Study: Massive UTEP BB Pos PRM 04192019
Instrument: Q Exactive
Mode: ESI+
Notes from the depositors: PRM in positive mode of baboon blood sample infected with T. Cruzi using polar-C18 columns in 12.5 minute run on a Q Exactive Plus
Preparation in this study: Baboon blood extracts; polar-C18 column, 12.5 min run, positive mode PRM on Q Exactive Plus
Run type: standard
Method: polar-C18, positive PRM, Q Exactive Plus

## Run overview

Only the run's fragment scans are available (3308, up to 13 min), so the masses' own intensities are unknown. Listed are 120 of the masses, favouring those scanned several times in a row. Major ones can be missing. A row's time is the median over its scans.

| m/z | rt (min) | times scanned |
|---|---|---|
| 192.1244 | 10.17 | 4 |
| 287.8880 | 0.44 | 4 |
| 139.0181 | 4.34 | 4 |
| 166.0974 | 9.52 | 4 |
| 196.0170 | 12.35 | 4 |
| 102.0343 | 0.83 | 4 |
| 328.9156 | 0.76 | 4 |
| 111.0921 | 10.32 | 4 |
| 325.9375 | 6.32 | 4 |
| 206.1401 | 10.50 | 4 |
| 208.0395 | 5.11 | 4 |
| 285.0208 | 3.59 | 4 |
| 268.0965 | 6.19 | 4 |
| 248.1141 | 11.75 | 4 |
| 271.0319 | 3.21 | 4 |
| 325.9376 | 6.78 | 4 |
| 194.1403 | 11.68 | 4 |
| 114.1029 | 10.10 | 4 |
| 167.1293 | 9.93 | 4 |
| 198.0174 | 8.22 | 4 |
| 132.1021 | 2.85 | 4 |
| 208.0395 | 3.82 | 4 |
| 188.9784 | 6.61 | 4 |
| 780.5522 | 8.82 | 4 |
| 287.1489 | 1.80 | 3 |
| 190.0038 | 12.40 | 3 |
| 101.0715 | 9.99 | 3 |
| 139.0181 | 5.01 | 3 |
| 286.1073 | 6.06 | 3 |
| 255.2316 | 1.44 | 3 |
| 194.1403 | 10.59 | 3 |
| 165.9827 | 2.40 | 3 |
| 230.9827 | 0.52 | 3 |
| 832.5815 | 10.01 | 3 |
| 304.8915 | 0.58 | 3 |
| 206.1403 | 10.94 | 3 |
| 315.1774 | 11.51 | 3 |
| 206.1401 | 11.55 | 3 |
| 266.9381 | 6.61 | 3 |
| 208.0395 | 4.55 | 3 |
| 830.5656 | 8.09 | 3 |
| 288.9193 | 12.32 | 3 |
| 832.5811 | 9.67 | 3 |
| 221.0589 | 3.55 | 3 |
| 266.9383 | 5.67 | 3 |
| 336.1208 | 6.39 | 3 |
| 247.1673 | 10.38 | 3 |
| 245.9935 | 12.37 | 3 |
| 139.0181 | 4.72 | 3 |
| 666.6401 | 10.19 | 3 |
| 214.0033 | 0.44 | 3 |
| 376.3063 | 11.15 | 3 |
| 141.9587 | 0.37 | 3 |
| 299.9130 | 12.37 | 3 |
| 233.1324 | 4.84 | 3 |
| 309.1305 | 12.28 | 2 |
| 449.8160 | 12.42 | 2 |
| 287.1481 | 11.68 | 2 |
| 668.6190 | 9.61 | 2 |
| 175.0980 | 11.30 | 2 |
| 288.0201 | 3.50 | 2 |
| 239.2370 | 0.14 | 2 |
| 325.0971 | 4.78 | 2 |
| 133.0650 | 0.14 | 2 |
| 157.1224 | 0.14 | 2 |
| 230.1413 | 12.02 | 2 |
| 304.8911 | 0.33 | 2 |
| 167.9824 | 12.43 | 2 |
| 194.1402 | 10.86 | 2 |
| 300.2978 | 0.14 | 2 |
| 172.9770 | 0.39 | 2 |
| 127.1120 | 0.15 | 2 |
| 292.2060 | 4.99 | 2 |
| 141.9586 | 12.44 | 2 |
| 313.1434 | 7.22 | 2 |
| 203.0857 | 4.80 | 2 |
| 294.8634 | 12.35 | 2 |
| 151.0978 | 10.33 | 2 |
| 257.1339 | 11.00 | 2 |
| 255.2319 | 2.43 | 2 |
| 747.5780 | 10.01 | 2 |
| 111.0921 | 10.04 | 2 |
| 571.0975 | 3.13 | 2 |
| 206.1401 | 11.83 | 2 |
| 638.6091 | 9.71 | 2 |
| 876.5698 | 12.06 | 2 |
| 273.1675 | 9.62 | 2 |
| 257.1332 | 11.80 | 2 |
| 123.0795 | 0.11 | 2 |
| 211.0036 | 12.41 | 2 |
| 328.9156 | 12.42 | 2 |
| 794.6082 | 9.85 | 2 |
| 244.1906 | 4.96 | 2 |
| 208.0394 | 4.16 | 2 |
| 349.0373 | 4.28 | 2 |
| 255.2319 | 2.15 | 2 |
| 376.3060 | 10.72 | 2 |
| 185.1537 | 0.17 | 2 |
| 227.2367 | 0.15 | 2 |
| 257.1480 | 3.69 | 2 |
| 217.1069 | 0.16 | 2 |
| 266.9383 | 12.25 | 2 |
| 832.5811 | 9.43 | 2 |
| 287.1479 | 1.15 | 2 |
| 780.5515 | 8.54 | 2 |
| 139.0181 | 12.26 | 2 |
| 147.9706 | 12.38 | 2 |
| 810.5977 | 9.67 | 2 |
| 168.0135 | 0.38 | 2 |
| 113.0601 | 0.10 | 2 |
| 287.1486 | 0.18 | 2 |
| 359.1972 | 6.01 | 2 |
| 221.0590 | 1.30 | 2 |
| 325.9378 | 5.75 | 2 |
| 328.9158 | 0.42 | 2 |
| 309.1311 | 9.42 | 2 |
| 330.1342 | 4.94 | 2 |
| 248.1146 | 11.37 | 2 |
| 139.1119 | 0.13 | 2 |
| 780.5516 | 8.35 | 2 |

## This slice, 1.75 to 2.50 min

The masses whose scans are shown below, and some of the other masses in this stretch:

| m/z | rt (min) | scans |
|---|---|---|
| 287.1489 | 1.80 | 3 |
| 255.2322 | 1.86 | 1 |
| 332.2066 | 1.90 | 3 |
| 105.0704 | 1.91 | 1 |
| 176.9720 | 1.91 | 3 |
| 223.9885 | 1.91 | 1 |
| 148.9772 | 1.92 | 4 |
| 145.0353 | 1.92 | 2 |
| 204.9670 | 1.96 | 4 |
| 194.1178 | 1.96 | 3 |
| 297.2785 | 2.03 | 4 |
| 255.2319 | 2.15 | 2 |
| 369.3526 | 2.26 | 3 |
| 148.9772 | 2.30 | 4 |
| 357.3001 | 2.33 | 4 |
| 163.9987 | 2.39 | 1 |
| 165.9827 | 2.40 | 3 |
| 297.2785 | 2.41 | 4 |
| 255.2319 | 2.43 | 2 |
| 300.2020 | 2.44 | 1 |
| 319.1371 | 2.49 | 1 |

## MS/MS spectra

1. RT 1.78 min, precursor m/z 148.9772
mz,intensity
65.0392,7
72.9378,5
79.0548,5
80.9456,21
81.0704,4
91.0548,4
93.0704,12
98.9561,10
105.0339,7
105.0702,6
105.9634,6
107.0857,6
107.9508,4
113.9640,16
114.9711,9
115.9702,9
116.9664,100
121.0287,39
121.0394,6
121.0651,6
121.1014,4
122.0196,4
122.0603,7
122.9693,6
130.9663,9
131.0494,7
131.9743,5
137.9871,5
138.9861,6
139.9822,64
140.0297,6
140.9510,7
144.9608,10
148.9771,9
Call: Reads as inorganic or metal-containing ion. Confidence 0.80.

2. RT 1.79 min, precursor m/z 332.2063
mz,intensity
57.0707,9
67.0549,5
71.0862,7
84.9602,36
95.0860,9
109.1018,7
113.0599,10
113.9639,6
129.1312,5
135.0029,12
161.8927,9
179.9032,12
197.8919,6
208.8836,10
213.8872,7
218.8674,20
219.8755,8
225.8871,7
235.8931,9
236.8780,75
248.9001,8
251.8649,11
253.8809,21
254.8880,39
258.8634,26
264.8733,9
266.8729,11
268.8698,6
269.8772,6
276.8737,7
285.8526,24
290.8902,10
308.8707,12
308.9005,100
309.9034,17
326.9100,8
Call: Fragments with one fitting formula: 109.1018 C8H13+, 95.0860 C7H11+, 71.0862 C5H11+, 57.0707 C4H9+.

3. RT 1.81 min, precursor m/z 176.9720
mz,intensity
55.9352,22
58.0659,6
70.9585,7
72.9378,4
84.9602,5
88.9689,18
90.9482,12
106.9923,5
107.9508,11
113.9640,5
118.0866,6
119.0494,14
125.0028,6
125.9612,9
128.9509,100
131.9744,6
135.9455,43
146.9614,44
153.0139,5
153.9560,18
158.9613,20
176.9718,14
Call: Reads as inorganic or metal-containing ion. Confidence 0.80.

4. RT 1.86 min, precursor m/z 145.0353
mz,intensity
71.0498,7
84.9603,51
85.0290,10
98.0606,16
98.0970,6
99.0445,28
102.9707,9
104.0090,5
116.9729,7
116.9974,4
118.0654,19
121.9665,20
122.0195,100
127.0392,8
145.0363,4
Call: No confident match or formula.

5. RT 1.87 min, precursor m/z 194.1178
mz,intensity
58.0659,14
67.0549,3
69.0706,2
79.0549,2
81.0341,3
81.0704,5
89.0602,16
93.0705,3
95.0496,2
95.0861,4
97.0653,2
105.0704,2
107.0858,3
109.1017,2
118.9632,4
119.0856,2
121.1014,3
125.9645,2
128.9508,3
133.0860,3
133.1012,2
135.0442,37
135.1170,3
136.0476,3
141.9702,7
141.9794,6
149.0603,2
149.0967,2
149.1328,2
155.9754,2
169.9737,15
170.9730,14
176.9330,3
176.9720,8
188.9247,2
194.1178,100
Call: Ion C11H16NO2+, likely [M+H]+ of C11H15NO2; structure open. Confidence 0.81.
Assigned peaks:
58.0659 C3H8N+
67.0549 C5H7+
69.0706 C5H9+
79.0549 C6H7+
81.0341 C5H5O+
81.0704 C6H9+
93.0705 C7H9+
95.0496 C6H7O+
95.0861 C7H11+
97.0653 C6H9O+
105.0704 C8H9+
107.0858 C8H11+
109.1017 C8H13+
119.0856 C9H11+
121.1014 C9H13+
133.1012 C10H13+
135.0442 C8H7O2+
135.1170 C10H15+
149.0603 C9H9O2+
149.0967 C10H13O+
194.1178 C11H16NO2+ precursor

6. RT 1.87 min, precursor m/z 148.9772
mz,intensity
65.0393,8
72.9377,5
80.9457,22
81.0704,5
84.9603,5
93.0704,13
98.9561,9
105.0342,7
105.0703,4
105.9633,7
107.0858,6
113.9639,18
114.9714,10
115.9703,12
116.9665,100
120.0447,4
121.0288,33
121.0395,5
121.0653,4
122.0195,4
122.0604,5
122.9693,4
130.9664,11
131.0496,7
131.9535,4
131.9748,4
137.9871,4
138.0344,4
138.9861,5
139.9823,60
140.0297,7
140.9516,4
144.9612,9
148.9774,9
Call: Reads as inorganic or metal-containing ion. Confidence 0.80.

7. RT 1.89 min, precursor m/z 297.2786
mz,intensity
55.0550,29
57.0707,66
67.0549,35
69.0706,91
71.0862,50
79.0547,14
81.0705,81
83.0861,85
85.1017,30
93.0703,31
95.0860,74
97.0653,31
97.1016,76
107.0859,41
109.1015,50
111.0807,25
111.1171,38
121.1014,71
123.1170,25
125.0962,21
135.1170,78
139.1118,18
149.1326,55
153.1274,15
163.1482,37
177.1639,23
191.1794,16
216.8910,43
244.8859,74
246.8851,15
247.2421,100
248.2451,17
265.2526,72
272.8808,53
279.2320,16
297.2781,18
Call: Tentatively the lipid FA 18:1 methyl ester (C19H36O2, [M+H]+). Confidence 0.64.
Assigned peaks:
55.0550 C4H7+
57.0707 C4H9+
67.0549 C5H7+
69.0706 C5H9+
71.0862 C5H11+
79.0547 C6H7+
81.0705 C6H9+
83.0861 C6H11+
85.1017 C6H13+
93.0703 C7H9+
95.0860 C7H11+
97.0653 C6H9O+
97.1016 C7H13+
107.0859 C8H11+
109.1015 C8H13+
111.0807 C7H11O+
111.1171 C8H15+
121.1014 C9H13+
123.1170 C9H15+
125.0962 C8H13O+
135.1170 C10H15+
139.1118 C9H15O+
149.1326 C11H17+
153.1274 C10H17O+
163.1482 C12H19+
247.2421 C18H31+
265.2526 C18H33O+
297.2781 C19H37O2+ precursor

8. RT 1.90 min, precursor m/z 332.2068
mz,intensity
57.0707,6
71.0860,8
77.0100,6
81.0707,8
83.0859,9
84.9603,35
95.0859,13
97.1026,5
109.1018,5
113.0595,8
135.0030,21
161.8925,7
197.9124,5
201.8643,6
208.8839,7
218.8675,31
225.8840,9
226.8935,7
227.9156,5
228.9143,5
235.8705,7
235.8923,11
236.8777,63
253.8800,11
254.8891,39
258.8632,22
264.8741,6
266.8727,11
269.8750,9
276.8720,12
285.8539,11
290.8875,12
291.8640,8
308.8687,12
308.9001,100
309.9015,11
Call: Fragments with one fitting formula: 109.1018 C8H13+, 95.0859 C7H11+, 83.0859 C6H11+, 81.0707 C6H9+, 71.0860 C5H11+, 57.0707 C4H9+.

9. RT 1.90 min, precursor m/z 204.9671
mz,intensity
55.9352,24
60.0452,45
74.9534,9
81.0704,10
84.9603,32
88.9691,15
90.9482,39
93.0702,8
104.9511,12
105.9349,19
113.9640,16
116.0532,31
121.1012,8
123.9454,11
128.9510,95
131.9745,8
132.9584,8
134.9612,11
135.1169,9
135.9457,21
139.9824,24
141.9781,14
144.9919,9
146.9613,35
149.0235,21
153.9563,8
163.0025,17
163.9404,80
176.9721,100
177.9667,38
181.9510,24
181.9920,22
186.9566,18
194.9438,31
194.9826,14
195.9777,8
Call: Reads as inorganic or metal-containing ion. Confidence 0.80.

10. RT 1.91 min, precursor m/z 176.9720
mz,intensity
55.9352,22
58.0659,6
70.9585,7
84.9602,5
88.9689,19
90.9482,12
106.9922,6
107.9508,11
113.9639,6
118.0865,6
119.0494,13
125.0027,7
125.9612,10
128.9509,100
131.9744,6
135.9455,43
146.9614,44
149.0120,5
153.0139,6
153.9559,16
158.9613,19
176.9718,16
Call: Reads as inorganic or metal-containing ion. Confidence 0.80.

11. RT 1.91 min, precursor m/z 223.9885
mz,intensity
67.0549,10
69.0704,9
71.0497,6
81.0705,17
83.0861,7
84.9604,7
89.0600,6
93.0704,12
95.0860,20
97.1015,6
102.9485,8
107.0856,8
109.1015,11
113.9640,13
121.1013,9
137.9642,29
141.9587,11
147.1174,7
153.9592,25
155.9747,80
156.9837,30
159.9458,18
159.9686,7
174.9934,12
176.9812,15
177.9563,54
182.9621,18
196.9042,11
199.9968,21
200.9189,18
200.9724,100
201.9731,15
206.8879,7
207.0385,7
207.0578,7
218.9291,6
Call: Reads as inorganic or metal-containing ion. Confidence 0.80.

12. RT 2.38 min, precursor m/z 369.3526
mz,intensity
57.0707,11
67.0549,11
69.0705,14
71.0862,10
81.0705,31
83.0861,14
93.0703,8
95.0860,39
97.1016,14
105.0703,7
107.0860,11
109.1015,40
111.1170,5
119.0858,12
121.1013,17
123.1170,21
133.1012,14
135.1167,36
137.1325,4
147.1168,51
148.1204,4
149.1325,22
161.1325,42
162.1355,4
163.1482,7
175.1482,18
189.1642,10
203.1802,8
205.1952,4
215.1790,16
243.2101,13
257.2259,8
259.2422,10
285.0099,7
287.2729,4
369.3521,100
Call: The ion is C27H45+. Confidence 1.00. Class: Steroids and steroid derivatives.
Assigned peaks:
57.0707 C4H9+
67.0549 C5H7+
69.0705 C5H9+
71.0862 C5H11+
81.0705 C6H9+
83.0861 C6H11+
93.0703 C7H9+
95.0860 C7H11+
97.1016 C7H13+
105.0703 C8H9+
107.0860 C8H11+
109.1015 C8H13+
111.1170 C8H15+
119.0858 C9H11+
121.1013 C9H13+
123.1170 C9H15+
133.1012 C10H13+
135.1167 C10H15+
137.1325 C10H17+
147.1168 C11H15+
149.1325 C11H17+
161.1325 C12H17+
163.1482 C12H19+
175.1482 C13H19+
189.1642 C14H21+
203.1802 C15H23+
205.1952 C15H25+
215.1790 C16H23+
243.2101 C18H27+
257.2259 C19H29+
259.2422 C19H31+
287.2729 C21H35+
369.3521 C27H45+ precursor

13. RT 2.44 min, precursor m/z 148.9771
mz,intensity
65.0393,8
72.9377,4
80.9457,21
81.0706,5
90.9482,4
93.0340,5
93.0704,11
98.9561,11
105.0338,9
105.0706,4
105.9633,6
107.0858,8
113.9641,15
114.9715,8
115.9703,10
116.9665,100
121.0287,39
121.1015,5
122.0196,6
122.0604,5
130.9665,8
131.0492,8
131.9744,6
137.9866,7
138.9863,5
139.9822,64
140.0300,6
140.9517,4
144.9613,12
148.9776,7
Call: Reads as inorganic or metal-containing ion. Confidence 0.80.

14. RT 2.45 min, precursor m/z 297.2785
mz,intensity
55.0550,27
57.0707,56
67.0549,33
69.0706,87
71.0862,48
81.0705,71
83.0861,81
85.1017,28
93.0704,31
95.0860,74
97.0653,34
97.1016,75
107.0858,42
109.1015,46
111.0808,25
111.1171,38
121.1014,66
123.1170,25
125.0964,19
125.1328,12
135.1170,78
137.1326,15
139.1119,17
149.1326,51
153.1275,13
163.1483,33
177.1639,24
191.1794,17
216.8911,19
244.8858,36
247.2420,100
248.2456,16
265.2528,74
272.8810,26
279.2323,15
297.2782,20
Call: The ion is C19H37O2+. Confidence 1.00. Class: Fatty Acyls.
Assigned peaks:
55.0550 C4H7+
57.0707 C4H9+
67.0549 C5H7+
69.0706 C5H9+
71.0862 C5H11+
81.0705 C6H9+
83.0861 C6H11+
85.1017 C6H13+
93.0704 C7H9+
95.0860 C7H11+
97.0653 C6H9O+
97.1016 C7H13+
107.0858 C8H11+
109.1015 C8H13+
111.0808 C7H11O+
111.1171 C8H15+
121.1014 C9H13+
123.1170 C9H15+
125.0964 C8H13O+
125.1328 C9H17+
135.1170 C10H15+
137.1326 C10H17+
139.1119 C9H15O+
149.1326 C11H17+
153.1275 C10H17O+
163.1483 C12H19+
247.2420 C18H31+
265.2528 C18H33O+
297.2782 C19H37O2+ precursor

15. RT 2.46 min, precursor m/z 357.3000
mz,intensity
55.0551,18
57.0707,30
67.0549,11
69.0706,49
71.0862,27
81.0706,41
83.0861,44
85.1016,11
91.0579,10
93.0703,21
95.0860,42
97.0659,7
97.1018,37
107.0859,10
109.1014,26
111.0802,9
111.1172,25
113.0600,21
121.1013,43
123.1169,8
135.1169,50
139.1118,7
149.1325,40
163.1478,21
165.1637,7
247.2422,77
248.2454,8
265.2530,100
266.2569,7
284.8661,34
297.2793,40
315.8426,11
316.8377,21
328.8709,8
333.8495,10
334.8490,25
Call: Ion C21H41O4+, likely [M+H]+ of C21H40O4; structure open. Confidence 0.99. Class: Fatty Acyls.
Assigned peaks:
55.0551 C4H7+
57.0707 C4H9+
67.0549 C5H7+
69.0706 C5H9+
71.0862 C5H11+
81.0706 C6H9+
83.0861 C6H11+
85.1016 C6H13+
93.0703 C7H9+
95.0860 C7H11+
97.0659 C6H9O+
97.1018 C7H13+
107.0859 C8H11+
109.1014 C8H13+
111.0802 C7H11O+
111.1172 C8H15+
113.0600 C6H9O2+
121.1013 C9H13+
123.1169 C9H15+
135.1169 C10H15+
139.1118 C9H15O+
149.1325 C11H17+
163.1478 C12H19+
165.1637 C12H21+
247.2422 C18H31+
265.2530 C18H33O+
297.2793 C19H37O2+

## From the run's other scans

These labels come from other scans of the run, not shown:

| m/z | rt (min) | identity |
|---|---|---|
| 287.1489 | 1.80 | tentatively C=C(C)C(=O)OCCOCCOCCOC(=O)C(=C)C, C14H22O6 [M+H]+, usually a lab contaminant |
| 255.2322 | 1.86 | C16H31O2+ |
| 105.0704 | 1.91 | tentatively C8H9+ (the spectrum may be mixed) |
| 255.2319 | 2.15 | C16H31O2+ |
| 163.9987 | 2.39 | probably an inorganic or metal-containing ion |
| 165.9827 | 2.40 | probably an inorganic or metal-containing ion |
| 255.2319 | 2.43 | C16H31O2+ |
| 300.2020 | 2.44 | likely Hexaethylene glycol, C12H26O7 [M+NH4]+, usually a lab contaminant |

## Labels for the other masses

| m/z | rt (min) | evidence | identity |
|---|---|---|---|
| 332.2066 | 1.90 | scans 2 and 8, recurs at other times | unknown (perhaps background, or a peak's tail) |
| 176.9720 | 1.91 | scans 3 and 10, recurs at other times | probably an inorganic or metal-containing ion (perhaps background, or a peak's tail) |
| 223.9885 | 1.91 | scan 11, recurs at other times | probably an inorganic or metal-containing ion (perhaps background, or a peak's tail) |
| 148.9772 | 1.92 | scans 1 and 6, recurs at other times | probably an inorganic or metal-containing ion (perhaps background, or a peak's tail) |
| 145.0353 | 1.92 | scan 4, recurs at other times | unknown (perhaps background, or a peak's tail) |
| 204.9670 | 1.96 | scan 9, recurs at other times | probably an inorganic or metal-containing ion (perhaps background, or a peak's tail) |
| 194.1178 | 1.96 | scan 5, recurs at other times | probably C11H15NO2 [M+H]+ (perhaps background, or a peak's tail) |
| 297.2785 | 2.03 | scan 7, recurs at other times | tentatively FA 18:1 methyl ester, C19H36O2 [M+H]+ (perhaps background, or a peak's tail) |
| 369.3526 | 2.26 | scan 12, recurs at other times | C27H45+ (perhaps background, or a peak's tail) |
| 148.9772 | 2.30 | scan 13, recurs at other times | probably an inorganic or metal-containing ion (perhaps background, or a peak's tail) |
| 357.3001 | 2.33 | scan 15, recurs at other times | probably C21H40O4 [M+H]+ (perhaps background, or a peak's tail) |
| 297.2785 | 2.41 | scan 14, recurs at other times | C19H37O2+ (perhaps background, or a peak's tail) |
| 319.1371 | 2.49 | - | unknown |